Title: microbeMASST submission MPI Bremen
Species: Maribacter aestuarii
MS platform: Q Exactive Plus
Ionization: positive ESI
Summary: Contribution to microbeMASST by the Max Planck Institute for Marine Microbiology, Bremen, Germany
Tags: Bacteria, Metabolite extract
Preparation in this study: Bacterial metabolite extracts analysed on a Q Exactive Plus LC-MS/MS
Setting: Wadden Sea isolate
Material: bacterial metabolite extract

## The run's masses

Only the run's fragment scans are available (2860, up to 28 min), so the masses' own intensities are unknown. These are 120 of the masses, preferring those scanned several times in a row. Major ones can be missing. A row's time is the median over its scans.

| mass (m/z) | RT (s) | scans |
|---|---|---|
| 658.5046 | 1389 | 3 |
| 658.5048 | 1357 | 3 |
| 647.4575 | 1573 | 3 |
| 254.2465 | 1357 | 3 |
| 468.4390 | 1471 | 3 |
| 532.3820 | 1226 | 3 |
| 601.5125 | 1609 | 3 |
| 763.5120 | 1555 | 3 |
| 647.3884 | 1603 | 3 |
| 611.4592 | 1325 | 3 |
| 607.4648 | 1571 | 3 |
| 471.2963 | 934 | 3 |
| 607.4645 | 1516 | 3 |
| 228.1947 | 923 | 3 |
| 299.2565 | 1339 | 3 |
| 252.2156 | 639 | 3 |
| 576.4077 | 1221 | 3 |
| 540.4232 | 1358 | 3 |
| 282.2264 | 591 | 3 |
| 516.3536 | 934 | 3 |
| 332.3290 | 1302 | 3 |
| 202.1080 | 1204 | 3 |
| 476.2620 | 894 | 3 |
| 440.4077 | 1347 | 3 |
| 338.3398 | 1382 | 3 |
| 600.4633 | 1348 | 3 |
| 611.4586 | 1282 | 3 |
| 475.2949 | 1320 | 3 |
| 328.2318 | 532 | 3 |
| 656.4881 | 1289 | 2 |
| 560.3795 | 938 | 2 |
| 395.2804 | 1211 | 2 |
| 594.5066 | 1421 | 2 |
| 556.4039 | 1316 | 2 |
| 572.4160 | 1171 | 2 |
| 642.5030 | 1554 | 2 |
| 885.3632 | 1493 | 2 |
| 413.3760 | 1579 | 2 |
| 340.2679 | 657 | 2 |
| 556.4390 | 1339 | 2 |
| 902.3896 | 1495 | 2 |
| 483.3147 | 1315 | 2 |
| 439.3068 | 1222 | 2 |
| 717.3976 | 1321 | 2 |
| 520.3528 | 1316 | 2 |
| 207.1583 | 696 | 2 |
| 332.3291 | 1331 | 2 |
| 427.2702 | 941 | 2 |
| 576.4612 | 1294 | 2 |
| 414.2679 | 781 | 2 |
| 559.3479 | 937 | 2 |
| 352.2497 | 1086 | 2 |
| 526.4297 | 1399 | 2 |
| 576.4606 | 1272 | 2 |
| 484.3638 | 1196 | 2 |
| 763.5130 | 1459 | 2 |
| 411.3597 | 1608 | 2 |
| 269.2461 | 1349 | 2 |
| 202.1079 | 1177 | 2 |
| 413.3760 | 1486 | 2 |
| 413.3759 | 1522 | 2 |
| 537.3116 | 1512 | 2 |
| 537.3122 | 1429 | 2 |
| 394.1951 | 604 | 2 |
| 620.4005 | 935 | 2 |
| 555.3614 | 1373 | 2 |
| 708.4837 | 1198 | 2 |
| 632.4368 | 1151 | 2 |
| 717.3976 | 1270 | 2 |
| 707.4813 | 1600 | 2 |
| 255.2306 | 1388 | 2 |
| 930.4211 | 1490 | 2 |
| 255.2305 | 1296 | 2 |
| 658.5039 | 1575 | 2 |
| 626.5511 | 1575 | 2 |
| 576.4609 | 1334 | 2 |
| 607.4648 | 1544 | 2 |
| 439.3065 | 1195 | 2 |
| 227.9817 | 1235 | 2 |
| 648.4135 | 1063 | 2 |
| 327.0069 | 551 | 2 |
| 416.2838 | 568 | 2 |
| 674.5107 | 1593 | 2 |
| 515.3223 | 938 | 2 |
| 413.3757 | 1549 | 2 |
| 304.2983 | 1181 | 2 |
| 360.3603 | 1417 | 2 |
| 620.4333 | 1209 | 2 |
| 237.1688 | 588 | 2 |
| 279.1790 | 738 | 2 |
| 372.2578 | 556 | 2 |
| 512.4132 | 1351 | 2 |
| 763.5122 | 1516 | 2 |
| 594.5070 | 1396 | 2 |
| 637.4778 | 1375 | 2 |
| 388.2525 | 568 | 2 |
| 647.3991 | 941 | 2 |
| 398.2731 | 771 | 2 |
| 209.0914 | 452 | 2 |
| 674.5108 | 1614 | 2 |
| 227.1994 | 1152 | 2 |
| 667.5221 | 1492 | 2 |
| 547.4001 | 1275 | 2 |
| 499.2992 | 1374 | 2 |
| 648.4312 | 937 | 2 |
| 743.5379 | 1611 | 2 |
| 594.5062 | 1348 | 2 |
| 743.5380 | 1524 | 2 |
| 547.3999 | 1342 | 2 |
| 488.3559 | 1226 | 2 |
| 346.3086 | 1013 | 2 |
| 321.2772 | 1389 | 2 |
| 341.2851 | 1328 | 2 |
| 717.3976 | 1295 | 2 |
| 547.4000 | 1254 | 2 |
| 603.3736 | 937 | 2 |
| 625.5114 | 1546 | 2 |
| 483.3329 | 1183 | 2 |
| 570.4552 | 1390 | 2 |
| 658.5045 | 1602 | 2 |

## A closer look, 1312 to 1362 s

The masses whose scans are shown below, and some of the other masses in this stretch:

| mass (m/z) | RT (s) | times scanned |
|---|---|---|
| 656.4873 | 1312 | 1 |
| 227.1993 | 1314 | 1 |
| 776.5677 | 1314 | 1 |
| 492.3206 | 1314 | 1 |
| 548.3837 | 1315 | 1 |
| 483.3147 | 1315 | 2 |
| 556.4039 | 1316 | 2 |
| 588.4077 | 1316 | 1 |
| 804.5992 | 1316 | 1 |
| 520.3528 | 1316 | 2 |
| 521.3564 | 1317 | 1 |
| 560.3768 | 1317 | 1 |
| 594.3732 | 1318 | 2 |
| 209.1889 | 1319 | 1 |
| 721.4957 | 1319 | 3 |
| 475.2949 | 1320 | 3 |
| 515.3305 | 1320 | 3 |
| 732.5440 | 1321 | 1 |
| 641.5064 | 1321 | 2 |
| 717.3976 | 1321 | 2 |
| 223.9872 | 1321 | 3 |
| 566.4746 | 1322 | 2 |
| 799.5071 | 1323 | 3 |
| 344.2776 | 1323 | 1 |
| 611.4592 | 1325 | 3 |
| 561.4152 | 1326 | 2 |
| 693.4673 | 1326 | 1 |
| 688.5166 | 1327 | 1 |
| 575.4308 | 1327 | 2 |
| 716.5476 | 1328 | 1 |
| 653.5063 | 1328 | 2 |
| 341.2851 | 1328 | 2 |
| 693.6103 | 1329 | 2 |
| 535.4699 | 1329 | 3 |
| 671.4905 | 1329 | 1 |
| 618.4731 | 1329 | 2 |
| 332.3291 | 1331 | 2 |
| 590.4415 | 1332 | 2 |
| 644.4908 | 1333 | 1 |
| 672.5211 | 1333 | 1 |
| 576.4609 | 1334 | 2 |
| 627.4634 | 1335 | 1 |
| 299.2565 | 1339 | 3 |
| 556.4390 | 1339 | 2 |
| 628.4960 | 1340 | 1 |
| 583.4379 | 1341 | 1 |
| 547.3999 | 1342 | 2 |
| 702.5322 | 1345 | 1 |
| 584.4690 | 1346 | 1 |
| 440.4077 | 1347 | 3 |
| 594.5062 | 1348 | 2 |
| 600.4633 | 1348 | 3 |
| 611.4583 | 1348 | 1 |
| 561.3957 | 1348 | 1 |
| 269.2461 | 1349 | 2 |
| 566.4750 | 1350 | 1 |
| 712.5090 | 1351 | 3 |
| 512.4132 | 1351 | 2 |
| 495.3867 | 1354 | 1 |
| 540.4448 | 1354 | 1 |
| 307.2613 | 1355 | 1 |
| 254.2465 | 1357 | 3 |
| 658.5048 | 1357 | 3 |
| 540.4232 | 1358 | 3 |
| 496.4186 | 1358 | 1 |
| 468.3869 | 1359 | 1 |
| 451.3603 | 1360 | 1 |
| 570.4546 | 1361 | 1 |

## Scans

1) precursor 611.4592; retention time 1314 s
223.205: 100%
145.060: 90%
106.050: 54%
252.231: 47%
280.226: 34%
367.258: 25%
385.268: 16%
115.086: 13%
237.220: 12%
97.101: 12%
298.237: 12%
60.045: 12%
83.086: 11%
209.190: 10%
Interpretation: Tentatively CCCCC=CCCCCCCCC(=O)OC(CCCCCCC)CCCCCCC(=O)NCC(=O)NC(CO)C(=O)O or a related isomer (C34H62N2O7, [M+H]+). (p = 0.52). Class: Carboxylic acids and derivatives.
Chance of each structure for C34H62N2O7 [M+H]+:
  CCCCC=CCCCCCCCC(=O)OC(CCCCCCC)CCCCCCC(=O)NCC(=O)NC(CO)C(=O)O: 0.35
  none of these: 0.65
Annotated peaks:
  m/z 385.268 C20H37N2O5+
  m/z 367.258 C20H35N2O4+
  m/z 298.237 C17H32NO3+
  m/z 252.231 C16H30NO+
  m/z 237.220 C16H29O+
  m/z 223.205 C15H27O+
  m/z 209.190 C14H25O+
  m/z 145.060 C5H9N2O3+
  m/z 115.086 C5H11N2O+
  m/z 106.050 C3H8NO3+
  m/z 97.101 C7H13+
  m/z 83.086 C6H11+
  m/z 60.045 C2H6NO+

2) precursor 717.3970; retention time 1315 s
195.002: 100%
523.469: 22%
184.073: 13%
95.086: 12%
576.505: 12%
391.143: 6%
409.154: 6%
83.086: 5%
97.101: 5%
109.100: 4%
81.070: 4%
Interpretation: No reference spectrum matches. Formula: undetermined. Small ions: 95.086 C7H11+, 83.086 C6H11+.

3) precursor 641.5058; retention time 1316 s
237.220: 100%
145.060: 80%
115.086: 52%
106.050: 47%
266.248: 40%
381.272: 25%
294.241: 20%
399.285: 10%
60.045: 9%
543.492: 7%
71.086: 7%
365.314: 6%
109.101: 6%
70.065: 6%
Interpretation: C36H69N2O7+; most likely C36H68N2O7 as [M+H]+. No structure assigned. (p = 0.95). Class: Carboxylic acids and derivatives.
Chance of each structure for C36H68N2O7 [M+H]+:
  CC(C)CCCCCCCCCCCC(=O)OC(CCCCCCCCCCC(C)C)CC(=O)NCC(=O)NC(CO)C(=O)O: 0.10
  Topostin D (D640), CCCCCCCCCCCCCC(CC(=O)NCC(=O)NC(CO)C(=O)O)OC(=O)CCCCCCCCCCCC(C)C: 0.08
  none of these: 0.82
Annotated peaks:
  m/z 399.285 C21H39N2O5+
  m/z 266.248 C17H32NO+
  m/z 237.220 C16H29O+
  m/z 145.060 C5H9N2O3+
  m/z 115.086 C5H11N2O+
  m/z 109.101 C8H13+
  m/z 106.050 C3H8NO3+
  m/z 71.086 C5H11+
  m/z 70.065 C4H8N+
  m/z 60.045 C2H6NO+

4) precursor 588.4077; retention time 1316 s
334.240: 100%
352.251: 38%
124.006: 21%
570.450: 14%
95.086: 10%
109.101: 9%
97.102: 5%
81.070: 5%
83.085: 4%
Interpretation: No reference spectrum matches. Formula: undetermined. Small ions: 109.101 C8H13+, 97.102 C7H13+, 95.086 C7H11+, 81.070 C6H9+.

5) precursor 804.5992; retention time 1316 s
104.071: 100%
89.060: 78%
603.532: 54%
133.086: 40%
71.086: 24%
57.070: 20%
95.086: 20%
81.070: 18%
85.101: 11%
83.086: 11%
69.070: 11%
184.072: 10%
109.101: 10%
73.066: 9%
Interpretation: The ion is C40H86NO14+. (p = 0.94). Class: Organooxygen compounds. This scan alone may not settle the call.
Annotated peaks:
  m/z 133.086 C6H13O3+
  m/z 109.101 C8H13+
  m/z 95.086 C7H11+
  m/z 89.060 C4H9O2+
  m/z 85.101 C6H13+
  m/z 83.086 C6H11+
  m/z 81.070 C6H9+
  m/z 73.066 C4H9O+
  m/z 71.086 C5H11+
  m/z 69.070 C5H9+
  m/z 57.070 C4H9+

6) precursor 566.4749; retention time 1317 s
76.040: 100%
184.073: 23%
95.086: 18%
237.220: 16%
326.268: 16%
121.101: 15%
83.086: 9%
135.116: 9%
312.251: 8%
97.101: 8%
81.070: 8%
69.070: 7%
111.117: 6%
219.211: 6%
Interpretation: Tentatively 2-[8-[(Z)-hexadec-9-enoyl]oxyhexadecanoylamino]acetic acid, CCCCCCC=CCCCCCCCC(=O)OC(CCCCCCCC)CCCCCCC(=O)NCC(=O)O or a related isomer (C34H63NO5, [M+H]+). (p = 0.52). Class: Carboxylic acids and derivatives.
Chance of each structure for C34H63NO5 [M+H]+:
  2-[8-[(Z)-hexadec-9-enoyl]oxyhexadecanoylamino]acetic acid, CCCCCCC=CCCCCCCCC(=O)OC(CCCCCCCC)CCCCCCC(=O)NCC(=O)O: 0.19
  CCCCCC=CCCCCCCCC(=O)OC(CCCCCCCC)CCCCCCCC(=O)NCC(=O)O: 0.05
  none of these: 0.76
Annotated peaks:
  m/z 326.268 C19H36NO3+
  m/z 237.220 C16H29O+
  m/z 219.211 C16H27+
  m/z 135.116 C10H15+
  m/z 121.101 C9H13+
  m/z 111.117 C8H15+
  m/z 97.101 C7H13+
  m/z 95.086 C7H11+
  m/z 83.086 C6H11+
  m/z 81.070 C6H9+
  m/z 76.040 C2H6NO2+
  m/z 69.070 C5H9+

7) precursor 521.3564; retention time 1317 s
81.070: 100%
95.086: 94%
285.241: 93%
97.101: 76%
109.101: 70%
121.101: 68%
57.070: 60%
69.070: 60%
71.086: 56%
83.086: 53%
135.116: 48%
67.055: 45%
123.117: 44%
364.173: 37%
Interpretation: [M+NH4]+ of C30H47O4P; best candidate, uncertain: bis(2,4-ditert-butylphenyl) ethyl phosphate, CCOP(=O)(Oc1ccc(C(C)(C)C)cc1C(C)(C)C)Oc1ccc(C(C)(C)C)cc1C(C)(C)C. What was isolated is the M+1 isotope of that ion. (p = 0.52)

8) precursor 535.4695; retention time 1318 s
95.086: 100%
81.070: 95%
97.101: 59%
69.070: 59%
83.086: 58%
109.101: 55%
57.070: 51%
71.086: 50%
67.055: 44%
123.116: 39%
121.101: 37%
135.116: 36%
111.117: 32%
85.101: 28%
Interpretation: C34H63O4+; most likely C34H64O5 as [M+H-H2O]+. No structure assigned. (p = 0.81). Class: Glycerolipids.
Annotated peaks:
  m/z 135.116 C10H15+
  m/z 121.101 C9H13+
  m/z 111.117 C8H15+
  m/z 109.101 C8H13+
  m/z 97.101 C7H13+
  m/z 95.086 C7H11+
  m/z 85.101 C6H13+
  m/z 83.086 C6H11+
  m/z 81.070 C6H9+
  m/z 71.086 C5H11+
  m/z 69.070 C5H9+
  m/z 67.055 C5H7+
  m/z 57.070 C4H9+

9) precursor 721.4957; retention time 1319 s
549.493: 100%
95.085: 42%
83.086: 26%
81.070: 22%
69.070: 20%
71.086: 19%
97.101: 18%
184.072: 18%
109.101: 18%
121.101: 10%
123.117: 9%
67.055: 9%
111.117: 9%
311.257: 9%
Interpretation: The ion is C38H74O10P+. (p = 0.95). Class: Glycerophospholipids.
Annotated peaks:
  m/z 311.257 C19H35O3+
  m/z 121.101 C9H13+
  m/z 111.117 C8H15+
  m/z 109.101 C8H13+
  m/z 97.101 C7H13+
  m/z 95.085 C7H11+
  m/z 83.086 C6H11+
  m/z 81.070 C6H9+
  m/z 71.086 C5H11+
  m/z 69.070 C5H9+
  m/z 67.055 C5H7+

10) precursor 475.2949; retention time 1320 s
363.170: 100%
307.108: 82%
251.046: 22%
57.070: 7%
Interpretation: [M+H]+ of C28H43O4P; best candidate, uncertain: bis(2,4-ditert-butylphenyl) hydrogen phosphate, CC(C)(C)c1ccc(OP(=O)(O)Oc2ccc(C(C)(C)C)cc2C(C)(C)C)c(C(C)(C)C)c1. (p = 0.59). Class: Organic phosphoric acids and derivatives.
Chance of each structure for C28H43O4P [M+H]+:
  bis(2,4-ditert-butylphenyl) hydrogen phosphate, CC(C)(C)c1ccc(OP(=O)(O)Oc2ccc(C(C)(C)C)cc2C(C)(C)C)c(C(C)(C)C)c1: 0.59
  none of these: 0.41
Annotated peaks:
  m/z 363.170 C20H28O4P+ (loss of C8H16)
  m/z 307.108 C16H20O4P+ (loss of C12H24)
  m/z 251.046 C12H12O4P+
  m/z 57.070 C4H9+

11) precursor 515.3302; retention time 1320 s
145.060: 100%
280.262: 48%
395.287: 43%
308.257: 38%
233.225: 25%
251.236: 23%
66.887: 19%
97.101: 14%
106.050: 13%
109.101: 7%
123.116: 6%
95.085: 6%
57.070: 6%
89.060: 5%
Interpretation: C26H47N2O8+; most likely C26H46N2O8 as [M+H]+. No structure assigned. (p = 0.80).
Annotated peaks:
  m/z 308.257 C19H34NO2+
  m/z 251.236 C17H31O+
  m/z 233.225 C17H29+
  m/z 145.060 C5H9N2O3+
  m/z 109.101 C8H13+
  m/z 106.050 C3H8NO3+
  m/z 97.101 C7H13+
  m/z 95.085 C7H11+
  m/z 89.060 C4H9O2+
  m/z 57.070 C4H9+

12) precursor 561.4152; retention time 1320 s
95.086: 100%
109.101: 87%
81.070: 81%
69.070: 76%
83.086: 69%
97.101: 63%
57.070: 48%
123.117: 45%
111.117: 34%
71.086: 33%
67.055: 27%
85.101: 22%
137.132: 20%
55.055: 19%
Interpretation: Tentative composition C31H61O6S+. This ion alone may not settle the call. (p = 0.78).
Annotated peaks:
  m/z 137.132 C10H17+
  m/z 111.117 C8H15+
  m/z 109.101 C8H13+
  m/z 97.101 C7H13+
  m/z 95.086 C7H11+
  m/z 85.101 C6H13+
  m/z 83.086 C6H11+
  m/z 81.070 C6H9+
  m/z 71.086 C5H11+
  m/z 69.070 C5H9+
  m/z 67.055 C5H7+
  m/z 57.070 C4H9+
  m/z 55.055 C4H7+

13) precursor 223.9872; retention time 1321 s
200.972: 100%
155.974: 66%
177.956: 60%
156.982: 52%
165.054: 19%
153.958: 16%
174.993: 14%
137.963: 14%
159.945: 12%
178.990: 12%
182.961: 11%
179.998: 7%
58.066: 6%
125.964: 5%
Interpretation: Reads as inorganic or metal-containing ion. (p = 0.80)

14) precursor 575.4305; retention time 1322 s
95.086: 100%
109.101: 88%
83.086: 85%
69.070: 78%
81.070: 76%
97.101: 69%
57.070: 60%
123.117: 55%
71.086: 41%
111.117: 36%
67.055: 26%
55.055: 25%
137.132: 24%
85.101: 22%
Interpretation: Tentative composition C32H63O6S+. This ion alone may not settle the call. (p = 0.77).
Annotated peaks:
  m/z 137.132 C10H17+
  m/z 111.117 C8H15+
  m/z 109.101 C8H13+
  m/z 97.101 C7H13+
  m/z 95.086 C7H11+
  m/z 85.101 C6H13+
  m/z 83.086 C6H11+
  m/z 81.070 C6H9+
  m/z 71.086 C5H11+
  m/z 69.070 C5H9+
  m/z 67.055 C5H7+
  m/z 57.070 C4H9+
  m/z 55.055 C4H7+

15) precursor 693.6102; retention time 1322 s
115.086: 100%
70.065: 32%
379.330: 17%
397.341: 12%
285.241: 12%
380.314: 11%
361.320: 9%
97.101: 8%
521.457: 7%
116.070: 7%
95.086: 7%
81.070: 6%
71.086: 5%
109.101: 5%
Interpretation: C42H81N2O5+; most likely C42H80N2O5 as [M+H]+. No structure assigned. (p = 0.96). Class: Carboxylic acids and derivatives.
Chance of each structure for C42H80N2O5 [M+H]+:
  CCCCCCCCCCCCCCCC(CC(=O)NC(CCCN)C(=O)O)OC(=O)CCCCCCCCCC1CC1CCCCCC: 0.24
  CCCCCCCCCC=CCCCCCCCC(=O)OC(CCCCCCCCC)CCCCCCCC(=O)NC(CCCN)C(=O)O: 0.03
  CCCCCCCCC=CCCCCCCCCC(=O)OC(CCCCCCCCCCCCCCC)CC(=O)NC(CCCN)C(=O)O (in silico): 0.03
  none of these: 0.70
Annotated peaks:
  m/z 521.457 C33H61O4+ (loss of C9H20N2O)
  m/z 285.241 C17H33O3+
  m/z 116.070 C5H10NO2+
  m/z 115.086 C5H11N2O+
  m/z 109.101 C8H13+
  m/z 97.101 C7H13+
  m/z 95.086 C7H11+
  m/z 81.070 C6H9+
  m/z 71.086 C5H11+
  m/z 70.065 C4H8N+

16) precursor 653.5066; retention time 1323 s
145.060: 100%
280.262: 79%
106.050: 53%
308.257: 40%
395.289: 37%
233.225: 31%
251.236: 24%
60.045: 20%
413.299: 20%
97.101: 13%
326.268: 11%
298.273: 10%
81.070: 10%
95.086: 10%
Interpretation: Tentatively CCCCCC=CCCCCCCCC(=O)OC(CCCCCCCC)CCCCCCCC(=O)NCC(=O)NC(CO)C(=O)O or a related isomer (C37H68N2O7, [M+H]+). (p = 0.53). Class: Carboxylic acids and derivatives.
Annotated peaks:
  m/z 413.299 C22H41N2O5+
  m/z 395.289 C22H39N2O4+
  m/z 326.268 C19H36NO3+
  m/z 298.273 C18H36NO2+
  m/z 251.236 C17H31O+
  m/z 233.225 C17H29+
  m/z 145.060 C5H9N2O3+
  m/z 106.050 C3H8NO3+
  m/z 97.101 C7H13+
  m/z 95.086 C7H11+
  m/z 81.070 C6H9+
  m/z 60.045 C2H6NO+

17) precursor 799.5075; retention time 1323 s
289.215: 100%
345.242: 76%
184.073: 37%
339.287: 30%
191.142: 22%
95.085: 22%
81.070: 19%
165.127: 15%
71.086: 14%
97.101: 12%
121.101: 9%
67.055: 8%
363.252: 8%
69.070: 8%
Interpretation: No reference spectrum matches. Formula: undetermined. Small ions: 165.127 C11H17O+, 121.101 C9H13+, 95.085 C7H11+, 81.070 C6H9+, 71.086 C5H11+, 69.070 C5H9+, 67.055 C5H7+.

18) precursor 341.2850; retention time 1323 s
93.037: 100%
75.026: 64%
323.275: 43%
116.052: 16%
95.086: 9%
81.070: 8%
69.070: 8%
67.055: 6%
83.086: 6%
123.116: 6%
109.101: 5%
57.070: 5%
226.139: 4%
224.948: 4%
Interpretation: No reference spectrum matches. Formula: undetermined. Mass differences fit H2O to 323.275. Small ions: 109.101 C8H13+, 95.086 C7H11+, 83.086 C6H11+, 81.070 C6H9+, 69.070 C5H9+, 67.055 C5H7+.

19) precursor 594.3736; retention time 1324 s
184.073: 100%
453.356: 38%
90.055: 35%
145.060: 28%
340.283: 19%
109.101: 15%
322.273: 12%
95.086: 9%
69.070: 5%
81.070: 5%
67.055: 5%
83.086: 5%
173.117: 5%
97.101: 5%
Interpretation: Tentative composition C29H57NO9P+. (p = 0.65).
Annotated peaks:
  m/z 453.356 C27H49O5+ (loss of C2H8NO4P)
  m/z 322.273 C20H36NO2+
  m/z 184.073 C5H15NO4P+
  m/z 173.117 C9H17O3+
  m/z 109.101 C8H13+
  m/z 97.101 C7H13+
  m/z 95.086 C7H11+
  m/z 90.055 C3H8NO2+
  m/z 83.086 C6H11+
  m/z 81.070 C6H9+
  m/z 69.070 C5H9+
  m/z 67.055 C5H7+

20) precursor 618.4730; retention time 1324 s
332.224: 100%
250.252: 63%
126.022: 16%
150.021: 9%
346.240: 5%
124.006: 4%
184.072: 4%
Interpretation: The ion is C34H68NO6S+.

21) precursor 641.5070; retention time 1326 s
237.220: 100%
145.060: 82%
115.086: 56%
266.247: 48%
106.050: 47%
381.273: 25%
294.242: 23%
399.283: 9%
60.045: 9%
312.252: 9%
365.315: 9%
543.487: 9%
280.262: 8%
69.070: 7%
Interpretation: C36H69N2O7+; most likely C36H68N2O7 as [M+H]+. No structure assigned. (p = 0.96). Class: Carboxylic acids and derivatives.
Chance of each structure for C36H68N2O7 [M+H]+:
  CC(C)CCCCCCCCCCCC(=O)OC(CCCCCCCCCCC(C)C)CC(=O)NCC(=O)NC(CO)C(=O)O: 0.10
  Topostin D (D640), CCCCCCCCCCCCCC(CC(=O)NCC(=O)NC(CO)C(=O)O)OC(=O)CCCCCCCCCCCC(C)C: 0.08
  none of these: 0.82
Annotated peaks:
  m/z 543.487 C35H63N2O2+
  m/z 381.273 C21H37N2O4+
  m/z 365.315 C22H41N2O2+
  m/z 312.252 C18H34NO3+
  m/z 294.242 C18H32NO2+
  m/z 266.247 C17H32NO+
  m/z 237.220 C16H29O+
  m/z 145.060 C5H9N2O3+
  m/z 115.086 C5H11N2O+
  m/z 106.050 C3H8NO3+
  m/z 69.070 C5H9+
  m/z 60.045 C2H6NO+

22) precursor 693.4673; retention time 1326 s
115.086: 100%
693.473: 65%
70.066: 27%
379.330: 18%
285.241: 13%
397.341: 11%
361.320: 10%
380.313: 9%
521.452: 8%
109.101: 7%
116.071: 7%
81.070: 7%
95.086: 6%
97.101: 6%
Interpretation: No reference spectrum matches. Formula: undetermined. Small ions: 116.071 C5H10NO2+, 115.086 C5H11N2O+, 109.101 C8H13+, 97.101 C7H13+, 95.086 C7H11+, 81.070 C6H9+, 70.066 C4H8N+.

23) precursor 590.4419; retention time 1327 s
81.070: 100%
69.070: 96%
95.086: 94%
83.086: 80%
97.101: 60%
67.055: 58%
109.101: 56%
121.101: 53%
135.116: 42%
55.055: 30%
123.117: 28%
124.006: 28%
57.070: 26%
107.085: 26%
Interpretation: C32H64NO6S+; most likely C32H63NO6S as [M+H]+. No structure assigned. (p = 0.74).
Annotated peaks:
  m/z 135.116 C10H15+
  m/z 124.006 C2H6NO3S+
  m/z 121.101 C9H13+
  m/z 109.101 C8H13+
  m/z 107.085 C8H11+
  m/z 97.101 C7H13+
  m/z 95.086 C7H11+
  m/z 83.086 C6H11+
  m/z 81.070 C6H9+
  m/z 69.070 C5H9+
  m/z 67.055 C5H7+
  m/z 57.070 C4H9+
  m/z 55.055 C4H7+

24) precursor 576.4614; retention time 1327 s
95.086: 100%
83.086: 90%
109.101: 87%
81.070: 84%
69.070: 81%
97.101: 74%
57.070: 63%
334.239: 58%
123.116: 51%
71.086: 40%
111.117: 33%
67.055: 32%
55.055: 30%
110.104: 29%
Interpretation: C32H66NO5S+; most likely C32H65NO5S as [M+H]+. No structure assigned. (p = 0.91). Class: Fatty Acyls. This scan alone may not settle the call.
Annotated peaks:
  m/z 111.117 C8H15+
  m/z 109.101 C8H13+
  m/z 97.101 C7H13+
  m/z 95.086 C7H11+
  m/z 83.086 C6H11+
  m/z 81.070 C6H9+
  m/z 71.086 C5H11+
  m/z 69.070 C5H9+
  m/z 67.055 C5H7+
  m/z 57.070 C4H9+
  m/z 55.055 C4H7+

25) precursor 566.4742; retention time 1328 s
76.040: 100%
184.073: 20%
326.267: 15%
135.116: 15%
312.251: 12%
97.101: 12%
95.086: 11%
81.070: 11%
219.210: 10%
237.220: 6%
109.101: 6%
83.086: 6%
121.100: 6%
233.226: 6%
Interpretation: C34H64NO5+; most likely C34H63NO5 as [M+H]+. No structure assigned. (p = 0.97). Class: Carboxylic acids and derivatives.
Chance of each structure for C34H63NO5 [M+H]+:
  CC(C)CCCCCCCC=CCCC(=O)OC(CCCCCCCCCCCC(C)C)CC(=O)NCC(=O)O: 0.21
  CCCCCC=CCCCCCCCC(=O)OC(CCCCCCCC)CCCCCCCC(=O)NCC(=O)O: 0.07
  2-[8-[(Z)-hexadec-9-enoyl]oxyhexadecanoylamino]acetic acid, CCCCCCC=CCCCCCCCC(=O)OC(CCCCCCCC)CCCCCCC(=O)NCC(=O)O: 0.03
  none of these: 0.69
Annotated peaks:
  m/z 233.226 C17H29+
  m/z 219.210 C16H27+
  m/z 135.116 C10H15+
  m/z 121.100 C9H13+
  m/z 109.101 C8H13+
  m/z 97.101 C7H13+
  m/z 95.086 C7H11+
  m/z 83.086 C6H11+
  m/z 81.070 C6H9+
  m/z 76.040 C2H6NO2+

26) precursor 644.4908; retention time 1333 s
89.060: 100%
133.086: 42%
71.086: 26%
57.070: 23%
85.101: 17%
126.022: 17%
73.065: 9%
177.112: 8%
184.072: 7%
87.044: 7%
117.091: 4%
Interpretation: Tentatively CCCCCCCCCCCCOCCOCCOCCOCCOCCOCCOCCOCCOCCOCCO or a related isomer (C32H66O11, [M+NH4]+). (p = 0.52). Class: Organooxygen compounds.
Annotated peaks:
  m/z 177.112 C8H17O4+
  m/z 133.086 C6H13O3+
  m/z 117.091 C6H13O2+
  m/z 89.060 C4H9O2+
  m/z 87.044 C4H7O2+
  m/z 85.101 C6H13+
  m/z 73.065 C4H9O+
  m/z 71.086 C5H11+
  m/z 57.070 C4H9+

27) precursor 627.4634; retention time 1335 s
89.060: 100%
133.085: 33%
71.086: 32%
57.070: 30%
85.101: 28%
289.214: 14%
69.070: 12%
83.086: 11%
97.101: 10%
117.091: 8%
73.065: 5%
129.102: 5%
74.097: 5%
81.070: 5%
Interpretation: Elutes with scan 26, and the two masses fit one molecule, C32H66O11, as [M+NH4]+ there and [M+H]+ here. That would make the ion C32H67O11+.
Chance of each structure for C32H66O11 [M+H]+:
  CCCCCCCCCCCCOCCOCCOCCOCCOCCOCCOCCOCCOCCOCCO: 0.50
  CC(C)CC(C)CC(CC(C)C)OCCOCCOCCOCCOCCOCCOCCOCCOCCOCCO: 0.05
  none of these: 0.45
Annotated peaks:
  m/z 133.085 C6H13O3+
  m/z 117.091 C6H13O2+
  m/z 97.101 C7H13+
  m/z 89.060 C4H9O2+
  m/z 85.101 C6H13+
  m/z 83.086 C6H11+
  m/z 81.070 C6H9+
  m/z 73.065 C4H9O+
  m/z 71.086 C5H11+
  m/z 69.070 C5H9+
  m/z 57.070 C4H9+

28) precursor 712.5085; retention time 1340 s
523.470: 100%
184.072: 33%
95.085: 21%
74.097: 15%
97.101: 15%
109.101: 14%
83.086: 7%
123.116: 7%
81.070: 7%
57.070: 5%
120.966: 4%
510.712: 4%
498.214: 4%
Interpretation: Level 4: C36H75NO10P+.
Annotated peaks:
  m/z 523.470 C33H63O4+
  m/z 184.072 C5H15NO4P+
  m/z 109.101 C8H13+
  m/z 97.101 C7H13+
  m/z 95.085 C7H11+
  m/z 83.086 C6H11+
  m/z 81.070 C6H9+
  m/z 74.097 C4H12N+
  m/z 57.070 C4H9+

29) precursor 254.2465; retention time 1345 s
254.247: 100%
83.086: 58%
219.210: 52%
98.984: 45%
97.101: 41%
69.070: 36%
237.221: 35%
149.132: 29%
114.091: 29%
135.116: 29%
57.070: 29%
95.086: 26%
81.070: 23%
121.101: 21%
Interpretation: The ion is C16H32NO+. (p = 1.00). Class: Fatty Acyls. May be an in-source fragment.
Annotated peaks:
  m/z 254.247 C16H32NO+ (precursor)
  m/z 237.221 C16H29O+ (loss of NH3)
  m/z 219.210 C16H27+ (loss of H2O + NH3)
  m/z 135.116 C10H15+
  m/z 121.101 C9H13+
  m/z 114.091 C6H12NO+ (loss of C10H20)
  m/z 97.101 C7H13+ (loss of C9H19NO)
  m/z 95.086 C7H11+ (loss of C9H21NO)
  m/z 83.086 C6H11+ (loss of C10H21NO)
  m/z 81.070 C6H9+ (loss of C10H23NO)
  m/z 69.070 C5H9+ (loss of C11H23NO)
  m/z 57.070 C4H9+ (loss of C12H23NO)

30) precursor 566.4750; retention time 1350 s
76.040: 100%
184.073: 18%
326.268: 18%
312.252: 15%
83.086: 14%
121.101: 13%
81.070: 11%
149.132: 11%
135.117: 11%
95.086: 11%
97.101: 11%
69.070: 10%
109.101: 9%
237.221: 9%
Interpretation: The ion is C34H64NO5+. (p = 1.00). Class: Carboxylic acids and derivatives.
Annotated peaks:
  m/z 326.268 C19H36NO3+
  m/z 312.252 C18H34NO3+
  m/z 237.221 C16H29O+
  m/z 149.132 C11H17+
  m/z 135.117 C10H15+
  m/z 121.101 C9H13+
  m/z 109.101 C8H13+
  m/z 97.101 C7H13+
  m/z 95.086 C7H11+
  m/z 83.086 C6H11+
  m/z 81.070 C6H9+
  m/z 76.040 C2H6NO2+
  m/z 69.070 C5H9+

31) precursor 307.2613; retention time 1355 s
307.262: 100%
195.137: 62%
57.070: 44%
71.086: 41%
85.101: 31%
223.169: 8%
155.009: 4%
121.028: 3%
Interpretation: C20H35O2+; most likely C20H34O2 as [M+H]+. No structure assigned. (p = 0.94).
Annotated peaks:
  m/z 307.262 C20H35O2+ (precursor)
  m/z 223.169 C14H23O2+ (loss of C6H12)
  m/z 195.137 C12H19O2+ (loss of C8H16)
  m/z 85.101 C6H13+
  m/z 71.086 C5H11+
  m/z 57.070 C4H9+

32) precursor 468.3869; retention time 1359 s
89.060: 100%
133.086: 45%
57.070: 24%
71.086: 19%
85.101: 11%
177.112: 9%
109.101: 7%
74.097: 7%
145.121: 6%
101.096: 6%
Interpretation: Tentatively Hexaethylene glycol monododecyl ether, CCCCCCCCCCCCOCCOCCOCCOCCOCCOCCO or a related isomer (C24H50O7, [M+NH4]+). (p = 0.54). Class: Organooxygen compounds.
Annotated peaks:
  m/z 145.121 C8H17O2+
  m/z 109.101 C8H13+
  m/z 101.096 C6H13O+
  m/z 85.101 C6H13+
  m/z 71.086 C5H11+
  m/z 57.070 C4H9+

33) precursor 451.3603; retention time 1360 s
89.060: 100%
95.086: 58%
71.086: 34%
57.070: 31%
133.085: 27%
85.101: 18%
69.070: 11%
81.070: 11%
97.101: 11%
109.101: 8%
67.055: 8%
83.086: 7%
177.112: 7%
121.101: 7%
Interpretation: Elutes with scan 32, and together they fit one molecule, C24H50O7, as [M+NH4]+ there and [M+H]+ here. So this ion is probably C24H51O7+.
Annotated peaks:
  m/z 121.101 C9H13+
  m/z 109.101 C8H13+
  m/z 97.101 C7H13+
  m/z 95.086 C7H11+
  m/z 85.101 C6H13+
  m/z 83.086 C6H11+
  m/z 81.070 C6H9+
  m/z 71.086 C5H11+
  m/z 69.070 C5H9+
  m/z 67.055 C5H7+
  m/z 57.070 C4H9+

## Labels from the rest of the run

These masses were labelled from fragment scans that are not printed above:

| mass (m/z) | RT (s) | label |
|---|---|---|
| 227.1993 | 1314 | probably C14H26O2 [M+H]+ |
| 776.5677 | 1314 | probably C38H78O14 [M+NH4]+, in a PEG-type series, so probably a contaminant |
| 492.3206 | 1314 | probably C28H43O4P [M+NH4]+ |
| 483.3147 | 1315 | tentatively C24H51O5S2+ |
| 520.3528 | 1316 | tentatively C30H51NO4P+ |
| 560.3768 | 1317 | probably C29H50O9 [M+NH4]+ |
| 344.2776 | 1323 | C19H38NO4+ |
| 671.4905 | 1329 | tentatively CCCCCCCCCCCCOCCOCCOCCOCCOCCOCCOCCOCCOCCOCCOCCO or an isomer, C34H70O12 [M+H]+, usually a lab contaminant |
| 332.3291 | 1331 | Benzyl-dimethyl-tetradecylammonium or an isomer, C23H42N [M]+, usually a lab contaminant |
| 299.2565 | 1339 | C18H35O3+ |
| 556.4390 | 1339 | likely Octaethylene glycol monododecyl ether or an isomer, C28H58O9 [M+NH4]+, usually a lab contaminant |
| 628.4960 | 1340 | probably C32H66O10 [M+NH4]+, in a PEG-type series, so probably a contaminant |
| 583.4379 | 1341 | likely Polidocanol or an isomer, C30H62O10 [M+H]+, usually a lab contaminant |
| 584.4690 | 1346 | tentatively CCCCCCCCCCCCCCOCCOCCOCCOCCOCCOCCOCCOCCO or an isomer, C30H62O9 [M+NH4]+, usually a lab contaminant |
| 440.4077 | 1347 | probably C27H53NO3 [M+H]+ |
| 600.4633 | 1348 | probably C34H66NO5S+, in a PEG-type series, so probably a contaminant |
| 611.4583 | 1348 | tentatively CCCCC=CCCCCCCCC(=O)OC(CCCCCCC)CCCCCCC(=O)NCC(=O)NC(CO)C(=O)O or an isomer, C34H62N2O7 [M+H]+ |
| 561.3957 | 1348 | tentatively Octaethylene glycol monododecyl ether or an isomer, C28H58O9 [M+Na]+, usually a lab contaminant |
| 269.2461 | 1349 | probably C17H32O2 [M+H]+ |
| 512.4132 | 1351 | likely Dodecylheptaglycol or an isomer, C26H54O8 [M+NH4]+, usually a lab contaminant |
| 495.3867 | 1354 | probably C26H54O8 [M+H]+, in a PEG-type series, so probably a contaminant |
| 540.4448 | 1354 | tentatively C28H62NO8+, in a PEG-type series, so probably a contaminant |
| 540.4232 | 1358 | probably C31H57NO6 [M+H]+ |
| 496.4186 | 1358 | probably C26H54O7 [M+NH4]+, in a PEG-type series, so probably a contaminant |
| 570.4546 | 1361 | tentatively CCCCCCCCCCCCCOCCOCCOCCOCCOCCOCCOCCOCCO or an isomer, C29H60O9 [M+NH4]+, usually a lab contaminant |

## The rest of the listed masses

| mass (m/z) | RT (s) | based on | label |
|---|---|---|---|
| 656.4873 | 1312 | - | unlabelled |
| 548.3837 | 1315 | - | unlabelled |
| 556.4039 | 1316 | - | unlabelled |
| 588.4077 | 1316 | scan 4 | unlabelled |
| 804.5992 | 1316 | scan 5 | probably C40H86NO14+ |
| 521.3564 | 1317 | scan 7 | perhaps an isotope peak of C30H51NO4P+ |
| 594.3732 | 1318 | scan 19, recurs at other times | tentatively C29H57NO9P+ (perhaps background, or a peak's tail) |
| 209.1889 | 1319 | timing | probably [M+H-H2O]+ of the molecule that gives 227.1993 (C14H26O2) |
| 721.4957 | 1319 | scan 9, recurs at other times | C38H74O10P+ (perhaps background, or a peak's tail) |
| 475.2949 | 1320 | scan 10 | tentatively bis(2,4-ditert-butylphenyl) hydrogen phosphate, C28H43O4P [M+H]+, usually a lab contaminant |
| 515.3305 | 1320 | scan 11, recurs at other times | probably C26H46N2O8 [M+H]+ (perhaps background, or a peak's tail) |
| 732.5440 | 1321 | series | probably an ethoxylated polymer, one of a series 44.026 Da apart in neutral mass |
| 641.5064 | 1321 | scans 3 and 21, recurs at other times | probably C36H68N2O7 [M+H]+ (perhaps background, or a peak's tail) |
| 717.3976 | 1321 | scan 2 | unlabelled |
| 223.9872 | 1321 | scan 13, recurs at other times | probably an inorganic or metal-containing ion (perhaps background, or a peak's tail) |
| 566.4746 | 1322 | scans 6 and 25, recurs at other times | tentatively 2-[8-[(Z)-hexadec-9-enoyl]oxyhexadecanoylamino]acetic acid or an isomer, C34H63NO5 [M+H]+ (perhaps background, or a peak's tail) |
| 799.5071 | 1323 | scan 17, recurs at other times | unlabelled (perhaps background, or a peak's tail) |
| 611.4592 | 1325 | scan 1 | tentatively CCCCC=CCCCCCCCC(=O)OC(CCCCCCC)CCCCCCC(=O)NCC(=O)NC(CO)C(=O)O or an isomer, C34H62N2O7 [M+H]+ |
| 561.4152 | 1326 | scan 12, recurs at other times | tentatively C31H61O6S+ (perhaps background, or a peak's tail) |
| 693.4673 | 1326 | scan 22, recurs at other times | unlabelled (perhaps background, or a peak's tail) |
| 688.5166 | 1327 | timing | probably [M+NH4]+ of the molecule that gives 671.4905 (C34H70O12), usually a lab contaminant |
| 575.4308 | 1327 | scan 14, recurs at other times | tentatively C32H63O6S+ (perhaps background, or a peak's tail) |
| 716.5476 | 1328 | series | probably an ethoxylated polymer, one of a series 44.026 Da apart in neutral mass |
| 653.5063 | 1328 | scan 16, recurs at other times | tentatively CCCCCC=CCCCCCCCC(=O)OC(CCCCCCCC)CCCCCCCC(=O)NCC(=O)NC(CO)C(=O)O or an isomer, C37H68N2O7 [M+H]+ (perhaps background, or a peak's tail) |
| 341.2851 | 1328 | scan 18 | unlabelled |
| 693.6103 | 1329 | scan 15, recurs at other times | probably C42H80N2O5 [M+H]+ (perhaps background, or a peak's tail) |
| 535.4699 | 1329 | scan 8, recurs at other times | probably C34H64O5 [M+H-H2O]+ (perhaps background, or a peak's tail) |
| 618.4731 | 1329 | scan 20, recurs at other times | probably C34H68NO6S+ (perhaps background, or a peak's tail) |
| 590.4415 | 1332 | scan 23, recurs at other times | probably C32H63NO6S [M+H]+ (perhaps background, or a peak's tail) |
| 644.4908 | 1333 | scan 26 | tentatively CCCCCCCCCCCCOCCOCCOCCOCCOCCOCCOCCOCCOCCOCCO or an isomer, C32H66O11 [M+NH4]+, usually a lab contaminant |
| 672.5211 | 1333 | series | probably an ethoxylated polymer, one of a series 44.026 Da apart in neutral mass |
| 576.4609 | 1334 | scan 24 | probably C32H65NO5S [M+H]+ |
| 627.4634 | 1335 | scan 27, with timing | probably [M+H]+ of the molecule that gives 644.4908 (tentatively CCCCCCCCCCCCOCCOCCOCCOCCOCCOCCOCCOCCOCCOCCO or an isomer), usually a lab contaminant |
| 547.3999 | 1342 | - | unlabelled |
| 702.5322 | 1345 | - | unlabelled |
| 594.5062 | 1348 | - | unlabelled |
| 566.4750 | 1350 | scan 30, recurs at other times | C34H64NO5+ (perhaps background, or a peak's tail) |
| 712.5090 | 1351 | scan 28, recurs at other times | C36H75NO10P+ (perhaps background, or a peak's tail) |
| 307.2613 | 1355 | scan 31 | probably C20H34O2 [M+H]+ |
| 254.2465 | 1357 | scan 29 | C16H32NO+ |
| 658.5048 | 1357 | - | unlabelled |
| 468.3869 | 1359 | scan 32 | tentatively Hexaethylene glycol monododecyl ether or an isomer, C24H50O7 [M+NH4]+, usually a lab contaminant |
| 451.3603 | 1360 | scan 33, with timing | probably [M+H]+ of the molecule that gives 468.3869 (tentatively Hexaethylene glycol monododecyl ether or an isomer), usually a lab contaminant |

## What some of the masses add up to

- At 1314 s, 2 masses probably come from one molecule, C14H26O2: 227.1993 [M+H]+ and 209.1889 [M+H-H2O]+.
- At 1329 s, 2 masses probably come from one molecule, tentatively CCCCCCCCCCCCOCCOCCOCCOCCOCCOCCOCCOCCOCCOCCOCCO or an isomer (C34H70O12), usually a lab contaminant: 671.4905 [M+H]+ and 688.5166 [M+NH4]+.
- At 1333 s, 2 masses probably come from one molecule, tentatively CCCCCCCCCCCCOCCOCCOCCOCCOCCOCCOCCOCCOCCOCCO or an isomer (C32H66O11), usually a lab contaminant: 644.4908 [M+NH4]+ and 627.4634 [M+H]+.
- At 1359 s, 2 masses probably come from one molecule, tentatively Hexaethylene glycol monododecyl ether or an isomer (C24H50O7), usually a lab contaminant: 468.3869 [M+NH4]+ and 451.3603 [M+H]+.